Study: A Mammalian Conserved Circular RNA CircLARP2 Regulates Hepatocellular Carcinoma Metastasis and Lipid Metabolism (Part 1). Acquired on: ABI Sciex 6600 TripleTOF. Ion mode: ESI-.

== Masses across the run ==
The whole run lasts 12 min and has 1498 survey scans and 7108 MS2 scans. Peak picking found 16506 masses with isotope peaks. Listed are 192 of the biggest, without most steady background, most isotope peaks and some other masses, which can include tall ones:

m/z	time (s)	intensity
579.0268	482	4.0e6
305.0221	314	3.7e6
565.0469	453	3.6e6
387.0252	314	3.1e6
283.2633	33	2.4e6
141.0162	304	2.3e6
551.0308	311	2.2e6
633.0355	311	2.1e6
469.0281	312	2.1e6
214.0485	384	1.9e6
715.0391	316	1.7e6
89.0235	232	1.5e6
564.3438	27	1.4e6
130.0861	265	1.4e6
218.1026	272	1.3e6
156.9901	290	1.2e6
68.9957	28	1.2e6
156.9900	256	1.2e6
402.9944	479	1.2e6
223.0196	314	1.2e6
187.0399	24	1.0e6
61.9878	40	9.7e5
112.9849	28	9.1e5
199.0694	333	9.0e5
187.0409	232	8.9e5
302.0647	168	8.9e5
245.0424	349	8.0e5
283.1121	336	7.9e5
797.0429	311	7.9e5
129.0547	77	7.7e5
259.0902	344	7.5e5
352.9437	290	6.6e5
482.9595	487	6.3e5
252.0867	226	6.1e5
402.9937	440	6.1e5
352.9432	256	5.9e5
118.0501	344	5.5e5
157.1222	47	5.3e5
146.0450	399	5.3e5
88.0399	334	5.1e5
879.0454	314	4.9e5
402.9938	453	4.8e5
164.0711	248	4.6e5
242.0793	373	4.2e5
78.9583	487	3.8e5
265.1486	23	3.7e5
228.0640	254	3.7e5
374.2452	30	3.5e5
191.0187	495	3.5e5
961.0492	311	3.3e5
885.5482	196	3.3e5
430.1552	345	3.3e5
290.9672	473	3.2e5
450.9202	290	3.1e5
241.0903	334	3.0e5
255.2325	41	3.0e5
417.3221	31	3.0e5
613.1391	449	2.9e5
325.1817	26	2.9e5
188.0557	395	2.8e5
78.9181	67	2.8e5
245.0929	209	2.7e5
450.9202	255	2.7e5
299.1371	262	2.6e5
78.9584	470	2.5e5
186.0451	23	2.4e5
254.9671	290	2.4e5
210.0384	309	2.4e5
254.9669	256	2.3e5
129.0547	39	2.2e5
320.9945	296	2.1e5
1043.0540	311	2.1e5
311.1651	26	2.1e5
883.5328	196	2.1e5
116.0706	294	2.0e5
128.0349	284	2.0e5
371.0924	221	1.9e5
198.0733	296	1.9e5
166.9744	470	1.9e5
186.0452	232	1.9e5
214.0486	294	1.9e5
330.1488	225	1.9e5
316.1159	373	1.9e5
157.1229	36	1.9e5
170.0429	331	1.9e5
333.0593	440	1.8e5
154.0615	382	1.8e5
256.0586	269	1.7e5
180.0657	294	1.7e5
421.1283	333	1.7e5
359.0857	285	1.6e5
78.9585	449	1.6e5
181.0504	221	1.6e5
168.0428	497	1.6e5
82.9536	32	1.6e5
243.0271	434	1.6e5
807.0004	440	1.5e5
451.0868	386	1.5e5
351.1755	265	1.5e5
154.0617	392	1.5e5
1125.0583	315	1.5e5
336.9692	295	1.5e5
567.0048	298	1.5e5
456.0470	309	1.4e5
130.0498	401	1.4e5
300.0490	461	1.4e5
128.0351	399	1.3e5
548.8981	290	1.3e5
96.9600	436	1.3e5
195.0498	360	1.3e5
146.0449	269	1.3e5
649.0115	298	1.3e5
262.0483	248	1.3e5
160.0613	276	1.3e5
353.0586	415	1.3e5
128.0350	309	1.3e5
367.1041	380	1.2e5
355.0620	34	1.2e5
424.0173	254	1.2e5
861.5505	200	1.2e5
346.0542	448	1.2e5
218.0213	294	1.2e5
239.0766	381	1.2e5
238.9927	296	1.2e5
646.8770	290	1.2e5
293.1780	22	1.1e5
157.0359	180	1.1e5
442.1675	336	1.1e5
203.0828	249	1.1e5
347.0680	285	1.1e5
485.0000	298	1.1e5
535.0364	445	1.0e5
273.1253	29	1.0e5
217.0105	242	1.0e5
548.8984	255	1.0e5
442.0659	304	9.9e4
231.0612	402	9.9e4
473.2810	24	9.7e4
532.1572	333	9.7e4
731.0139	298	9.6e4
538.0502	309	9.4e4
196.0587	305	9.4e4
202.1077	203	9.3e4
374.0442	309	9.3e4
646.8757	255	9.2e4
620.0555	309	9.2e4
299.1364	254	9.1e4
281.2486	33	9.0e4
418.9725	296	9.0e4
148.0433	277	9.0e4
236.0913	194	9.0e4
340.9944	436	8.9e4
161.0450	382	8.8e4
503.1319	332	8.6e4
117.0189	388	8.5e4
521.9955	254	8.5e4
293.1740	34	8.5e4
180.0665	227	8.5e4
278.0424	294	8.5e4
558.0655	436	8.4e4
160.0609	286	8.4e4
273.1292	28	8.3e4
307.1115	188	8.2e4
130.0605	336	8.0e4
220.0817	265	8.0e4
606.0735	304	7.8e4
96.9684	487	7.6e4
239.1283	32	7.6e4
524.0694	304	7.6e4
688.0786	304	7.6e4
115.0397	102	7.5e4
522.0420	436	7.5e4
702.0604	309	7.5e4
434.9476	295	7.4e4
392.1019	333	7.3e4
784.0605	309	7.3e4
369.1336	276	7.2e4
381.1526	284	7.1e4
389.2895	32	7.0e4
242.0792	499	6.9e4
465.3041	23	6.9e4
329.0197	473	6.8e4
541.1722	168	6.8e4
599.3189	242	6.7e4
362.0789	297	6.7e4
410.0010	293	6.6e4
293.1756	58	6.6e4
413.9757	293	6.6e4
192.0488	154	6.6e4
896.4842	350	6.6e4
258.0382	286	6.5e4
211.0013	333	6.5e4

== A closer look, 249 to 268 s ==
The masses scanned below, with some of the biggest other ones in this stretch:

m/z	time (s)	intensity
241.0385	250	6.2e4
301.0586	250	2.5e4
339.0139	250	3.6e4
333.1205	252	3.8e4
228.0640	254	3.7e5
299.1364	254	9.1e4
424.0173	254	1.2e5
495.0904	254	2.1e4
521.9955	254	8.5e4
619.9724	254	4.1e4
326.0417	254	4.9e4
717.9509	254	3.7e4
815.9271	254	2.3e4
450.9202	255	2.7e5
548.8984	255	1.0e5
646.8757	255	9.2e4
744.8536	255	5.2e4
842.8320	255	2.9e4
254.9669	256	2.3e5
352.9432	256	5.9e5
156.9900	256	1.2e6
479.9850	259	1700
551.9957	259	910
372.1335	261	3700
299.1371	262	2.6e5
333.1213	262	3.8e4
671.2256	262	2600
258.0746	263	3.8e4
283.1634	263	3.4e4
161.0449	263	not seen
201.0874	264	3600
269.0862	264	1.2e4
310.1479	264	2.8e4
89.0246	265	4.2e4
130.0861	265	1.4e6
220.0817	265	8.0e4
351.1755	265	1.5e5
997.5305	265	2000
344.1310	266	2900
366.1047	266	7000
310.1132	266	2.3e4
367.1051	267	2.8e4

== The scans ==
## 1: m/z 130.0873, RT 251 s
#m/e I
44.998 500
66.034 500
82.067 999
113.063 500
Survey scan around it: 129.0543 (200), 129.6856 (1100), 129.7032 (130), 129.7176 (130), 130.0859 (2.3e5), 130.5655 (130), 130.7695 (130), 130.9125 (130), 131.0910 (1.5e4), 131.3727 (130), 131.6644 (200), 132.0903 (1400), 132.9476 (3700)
Composition C6H12NO2-; not identified further. Confidence 1.00. Class: Carboxylic acids and derivatives.
Fragment ions: 44.998 CHO2- (loss of C5H11N) | 66.034 C4H4N- | 82.067 C5H8N- (loss of CH4O2)

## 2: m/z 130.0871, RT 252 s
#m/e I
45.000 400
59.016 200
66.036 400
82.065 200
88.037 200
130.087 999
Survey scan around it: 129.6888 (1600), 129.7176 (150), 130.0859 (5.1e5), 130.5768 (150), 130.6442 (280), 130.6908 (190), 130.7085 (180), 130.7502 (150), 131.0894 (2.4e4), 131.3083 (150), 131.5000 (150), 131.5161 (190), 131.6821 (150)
Composition C6H12NO2-; not identified further.

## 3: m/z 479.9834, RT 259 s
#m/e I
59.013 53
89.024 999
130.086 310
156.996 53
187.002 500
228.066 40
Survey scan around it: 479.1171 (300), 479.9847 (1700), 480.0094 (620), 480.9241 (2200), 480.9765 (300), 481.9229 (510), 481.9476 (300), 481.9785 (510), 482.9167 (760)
Small ions: 89.024 C3H5O3-, 59.013 C2H3O2-. Formula: undetermined. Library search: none.

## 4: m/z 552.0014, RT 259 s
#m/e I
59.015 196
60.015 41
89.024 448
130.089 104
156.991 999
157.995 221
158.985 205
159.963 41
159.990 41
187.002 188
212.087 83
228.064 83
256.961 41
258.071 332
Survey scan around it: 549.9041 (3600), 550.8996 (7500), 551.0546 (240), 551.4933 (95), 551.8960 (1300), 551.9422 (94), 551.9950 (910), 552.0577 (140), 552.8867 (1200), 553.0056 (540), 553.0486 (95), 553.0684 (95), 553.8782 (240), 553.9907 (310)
Small ions: 89.024 C3H5O3-, 59.015 C2H3O2-. Formula: undetermined. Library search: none.

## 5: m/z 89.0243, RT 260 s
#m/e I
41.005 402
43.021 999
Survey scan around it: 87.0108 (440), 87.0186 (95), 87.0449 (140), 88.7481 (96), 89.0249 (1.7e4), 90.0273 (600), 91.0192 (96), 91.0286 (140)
Composition C3H5O3-; not identified further. A better scan would help confirm this.

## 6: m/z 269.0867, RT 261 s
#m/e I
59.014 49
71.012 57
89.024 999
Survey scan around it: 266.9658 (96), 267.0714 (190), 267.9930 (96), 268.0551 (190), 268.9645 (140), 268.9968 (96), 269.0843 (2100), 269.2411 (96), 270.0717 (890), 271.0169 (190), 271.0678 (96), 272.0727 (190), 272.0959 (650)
Composition C9H17O9-; not identified further. Confidence 0.99.
Fragment ions: 59.014 C2H3O2- | 89.024 C3H5O3- (loss of C6H12O6)

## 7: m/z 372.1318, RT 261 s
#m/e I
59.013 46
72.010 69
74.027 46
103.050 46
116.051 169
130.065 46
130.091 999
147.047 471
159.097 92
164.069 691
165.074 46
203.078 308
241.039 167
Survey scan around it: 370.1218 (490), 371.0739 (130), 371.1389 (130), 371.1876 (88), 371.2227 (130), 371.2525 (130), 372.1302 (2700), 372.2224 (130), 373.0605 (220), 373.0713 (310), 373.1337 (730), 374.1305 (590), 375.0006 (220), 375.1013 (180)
Small ions: 116.051 C8H6N-, 72.010 C2H2NO2-. Formula: undetermined. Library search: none.

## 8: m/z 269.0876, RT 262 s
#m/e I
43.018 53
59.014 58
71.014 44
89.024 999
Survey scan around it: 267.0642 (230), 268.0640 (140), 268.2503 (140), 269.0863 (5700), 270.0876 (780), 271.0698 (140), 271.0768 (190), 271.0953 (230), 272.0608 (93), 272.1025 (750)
Composition C9H17O9-; not identified further. Confidence 0.99.
Fragment ions: 43.018 C2H3O- | 59.014 C2H3O2- | 71.014 C3H3O2- (loss of C6H14O7) | 89.024 C3H5O3- (loss of C6H12O6)

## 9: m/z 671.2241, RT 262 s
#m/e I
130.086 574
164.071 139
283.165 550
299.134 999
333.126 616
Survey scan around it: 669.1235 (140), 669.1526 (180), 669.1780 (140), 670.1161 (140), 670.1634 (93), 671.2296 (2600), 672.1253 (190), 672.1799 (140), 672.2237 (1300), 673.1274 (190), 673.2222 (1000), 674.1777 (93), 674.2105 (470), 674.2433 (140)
Formula candidates: C24H39N4O18-, score 0.08. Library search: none.

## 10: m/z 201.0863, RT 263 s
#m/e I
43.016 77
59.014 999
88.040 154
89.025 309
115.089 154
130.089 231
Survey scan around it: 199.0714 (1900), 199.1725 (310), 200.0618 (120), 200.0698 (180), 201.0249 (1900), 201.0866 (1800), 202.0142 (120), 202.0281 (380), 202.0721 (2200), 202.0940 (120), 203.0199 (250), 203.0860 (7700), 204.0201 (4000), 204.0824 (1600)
Ion C8H13N2O4-, likely [M-H]- of C8H14N2O4; structure open. Confidence 0.88. Class: Carboxylic acids and derivatives. A better scan would help confirm this. The spectrum may be mixed.
Ranked candidates for C8H14N2O4 [M-H]-: 2-[[(2S)-2-acetamidopropanoyl]amino]propanoic acid, CC(=O)NC(C)C(=O)NC(C)C(=O)O, p=33% | 2-[acetyl-[(2S)-2-aminopropanoyl]amino]propanoic acid, CC(=O)N(C(=O)C(C)N)C(C)C(=O)O, p=17% | none of these, p=50%
Fragment ions: 59.014 C2H3O2- (loss of C6H10N2O2) | 88.040 C3H6NO2- (loss of C5H7NO2) | 89.025 C3H5O3- (loss of C5H8N2O) | 115.089 C5H11N2O- (loss of C3H2O3)

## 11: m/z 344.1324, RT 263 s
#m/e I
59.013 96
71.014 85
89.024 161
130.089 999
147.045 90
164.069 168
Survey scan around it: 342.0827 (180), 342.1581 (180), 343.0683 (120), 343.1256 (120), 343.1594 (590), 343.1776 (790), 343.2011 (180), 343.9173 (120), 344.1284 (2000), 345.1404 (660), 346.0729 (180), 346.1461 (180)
Composition C15H22NO8-; not identified further. A better scan would help confirm this.

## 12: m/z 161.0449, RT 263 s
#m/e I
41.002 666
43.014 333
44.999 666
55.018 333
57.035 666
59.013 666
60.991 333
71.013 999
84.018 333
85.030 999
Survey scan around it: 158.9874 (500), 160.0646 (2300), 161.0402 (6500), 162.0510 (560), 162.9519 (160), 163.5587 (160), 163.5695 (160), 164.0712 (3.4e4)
Level 3: related to the [M-H]- ion of 5-Keto-D-gluconate, O=C(O)C(O)C(O)C(O)C(=O)CO, with -O2 (-31.9898 Da). Formula C6H10O5, [M-H]-. The link is tentative.
Fragment ions: 41.002 C2HO- (loss of C4H8O4) | 44.999 CHO2- (loss of C5H8O3) | 55.018 C3H3O- (loss of C3H6O4) | 57.035 C3H5O- (loss of C3H4O4) | 59.013 C2H3O2- (loss of C4H6O3) | 71.013 C3H3O2- (loss of C3H6O3) | 85.030 C4H5O2- (loss of C2H4O3)

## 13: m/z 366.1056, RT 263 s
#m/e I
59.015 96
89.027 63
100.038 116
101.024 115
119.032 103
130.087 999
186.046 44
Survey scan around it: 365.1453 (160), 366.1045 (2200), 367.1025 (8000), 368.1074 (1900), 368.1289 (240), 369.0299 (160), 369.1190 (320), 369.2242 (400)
Small ions: 101.024 C4H5O3-, 59.015 C2H3O2-. Formula: undetermined. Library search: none.

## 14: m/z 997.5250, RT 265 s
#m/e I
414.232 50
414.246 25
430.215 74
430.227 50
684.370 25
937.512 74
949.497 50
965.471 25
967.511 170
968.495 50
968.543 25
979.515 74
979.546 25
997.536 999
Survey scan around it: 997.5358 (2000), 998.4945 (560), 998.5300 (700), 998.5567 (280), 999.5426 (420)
Neutral losses: H2O to 979.515, CH2O to 967.511. Formula: undetermined. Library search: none.

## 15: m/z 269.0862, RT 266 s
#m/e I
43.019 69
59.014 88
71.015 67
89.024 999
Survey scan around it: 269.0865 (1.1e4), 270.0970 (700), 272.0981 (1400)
Composition C9H17O9-; not identified further. Confidence 0.99.
Fragment ions: 43.019 C2H3O- | 59.014 C2H3O2- | 71.015 C3H3O2- (loss of C6H14O7) | 89.024 C3H5O3- (loss of C6H12O6)

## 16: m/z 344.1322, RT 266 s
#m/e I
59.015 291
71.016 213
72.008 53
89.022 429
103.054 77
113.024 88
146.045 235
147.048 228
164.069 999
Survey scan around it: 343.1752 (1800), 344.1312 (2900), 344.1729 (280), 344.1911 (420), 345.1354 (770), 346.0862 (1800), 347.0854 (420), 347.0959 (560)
Composition C15H22NO8-; not identified further. Confidence 0.97.
Ranked candidates for C15H23NO8 [M-H]-: NC(Cc1ccccc1)C(=O)OC(O)C(O)C(O)C(O)C(O)CO, p=34% | O=C(O)C(Cc1ccccc1)NC(O)C(O)C(O)C(O)C(O)CO, p=8% | none of these, p=58%
Fragment ions: 59.015 C2H3O2- | 72.008 C2H2NO2- | 103.054 C8H7- | 113.024 C5H5O3- | 146.045 C5H8NO4- (loss of C10H14O4)

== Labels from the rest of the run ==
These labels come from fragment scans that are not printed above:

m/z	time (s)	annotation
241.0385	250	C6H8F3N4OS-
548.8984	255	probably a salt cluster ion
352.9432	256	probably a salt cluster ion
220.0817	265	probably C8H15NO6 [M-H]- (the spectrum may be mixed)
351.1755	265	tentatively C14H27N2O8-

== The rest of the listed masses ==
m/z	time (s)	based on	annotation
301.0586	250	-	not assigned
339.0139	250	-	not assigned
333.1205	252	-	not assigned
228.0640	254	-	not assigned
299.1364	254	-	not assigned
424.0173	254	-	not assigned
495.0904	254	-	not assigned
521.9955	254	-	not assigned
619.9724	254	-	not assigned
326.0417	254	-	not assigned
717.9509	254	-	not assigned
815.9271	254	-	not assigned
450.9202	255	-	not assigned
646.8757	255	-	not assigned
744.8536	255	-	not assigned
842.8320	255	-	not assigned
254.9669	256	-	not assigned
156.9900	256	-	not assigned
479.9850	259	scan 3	not assigned
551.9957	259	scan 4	not assigned
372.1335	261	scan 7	not assigned
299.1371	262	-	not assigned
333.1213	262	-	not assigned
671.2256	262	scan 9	not assigned
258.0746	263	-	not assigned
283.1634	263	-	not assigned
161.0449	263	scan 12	probably C6H10O5 [M-H]- (not in the survey scan, so doubtful)
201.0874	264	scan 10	probably C8H14N2O4 [M-H]- (the spectrum may be mixed)
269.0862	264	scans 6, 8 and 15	C9H17O9-
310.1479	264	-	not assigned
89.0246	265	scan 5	probably C3H5O3-
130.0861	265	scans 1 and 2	C6H12NO2-
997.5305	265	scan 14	not assigned
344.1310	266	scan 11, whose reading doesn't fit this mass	not assigned
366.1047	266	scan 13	not assigned
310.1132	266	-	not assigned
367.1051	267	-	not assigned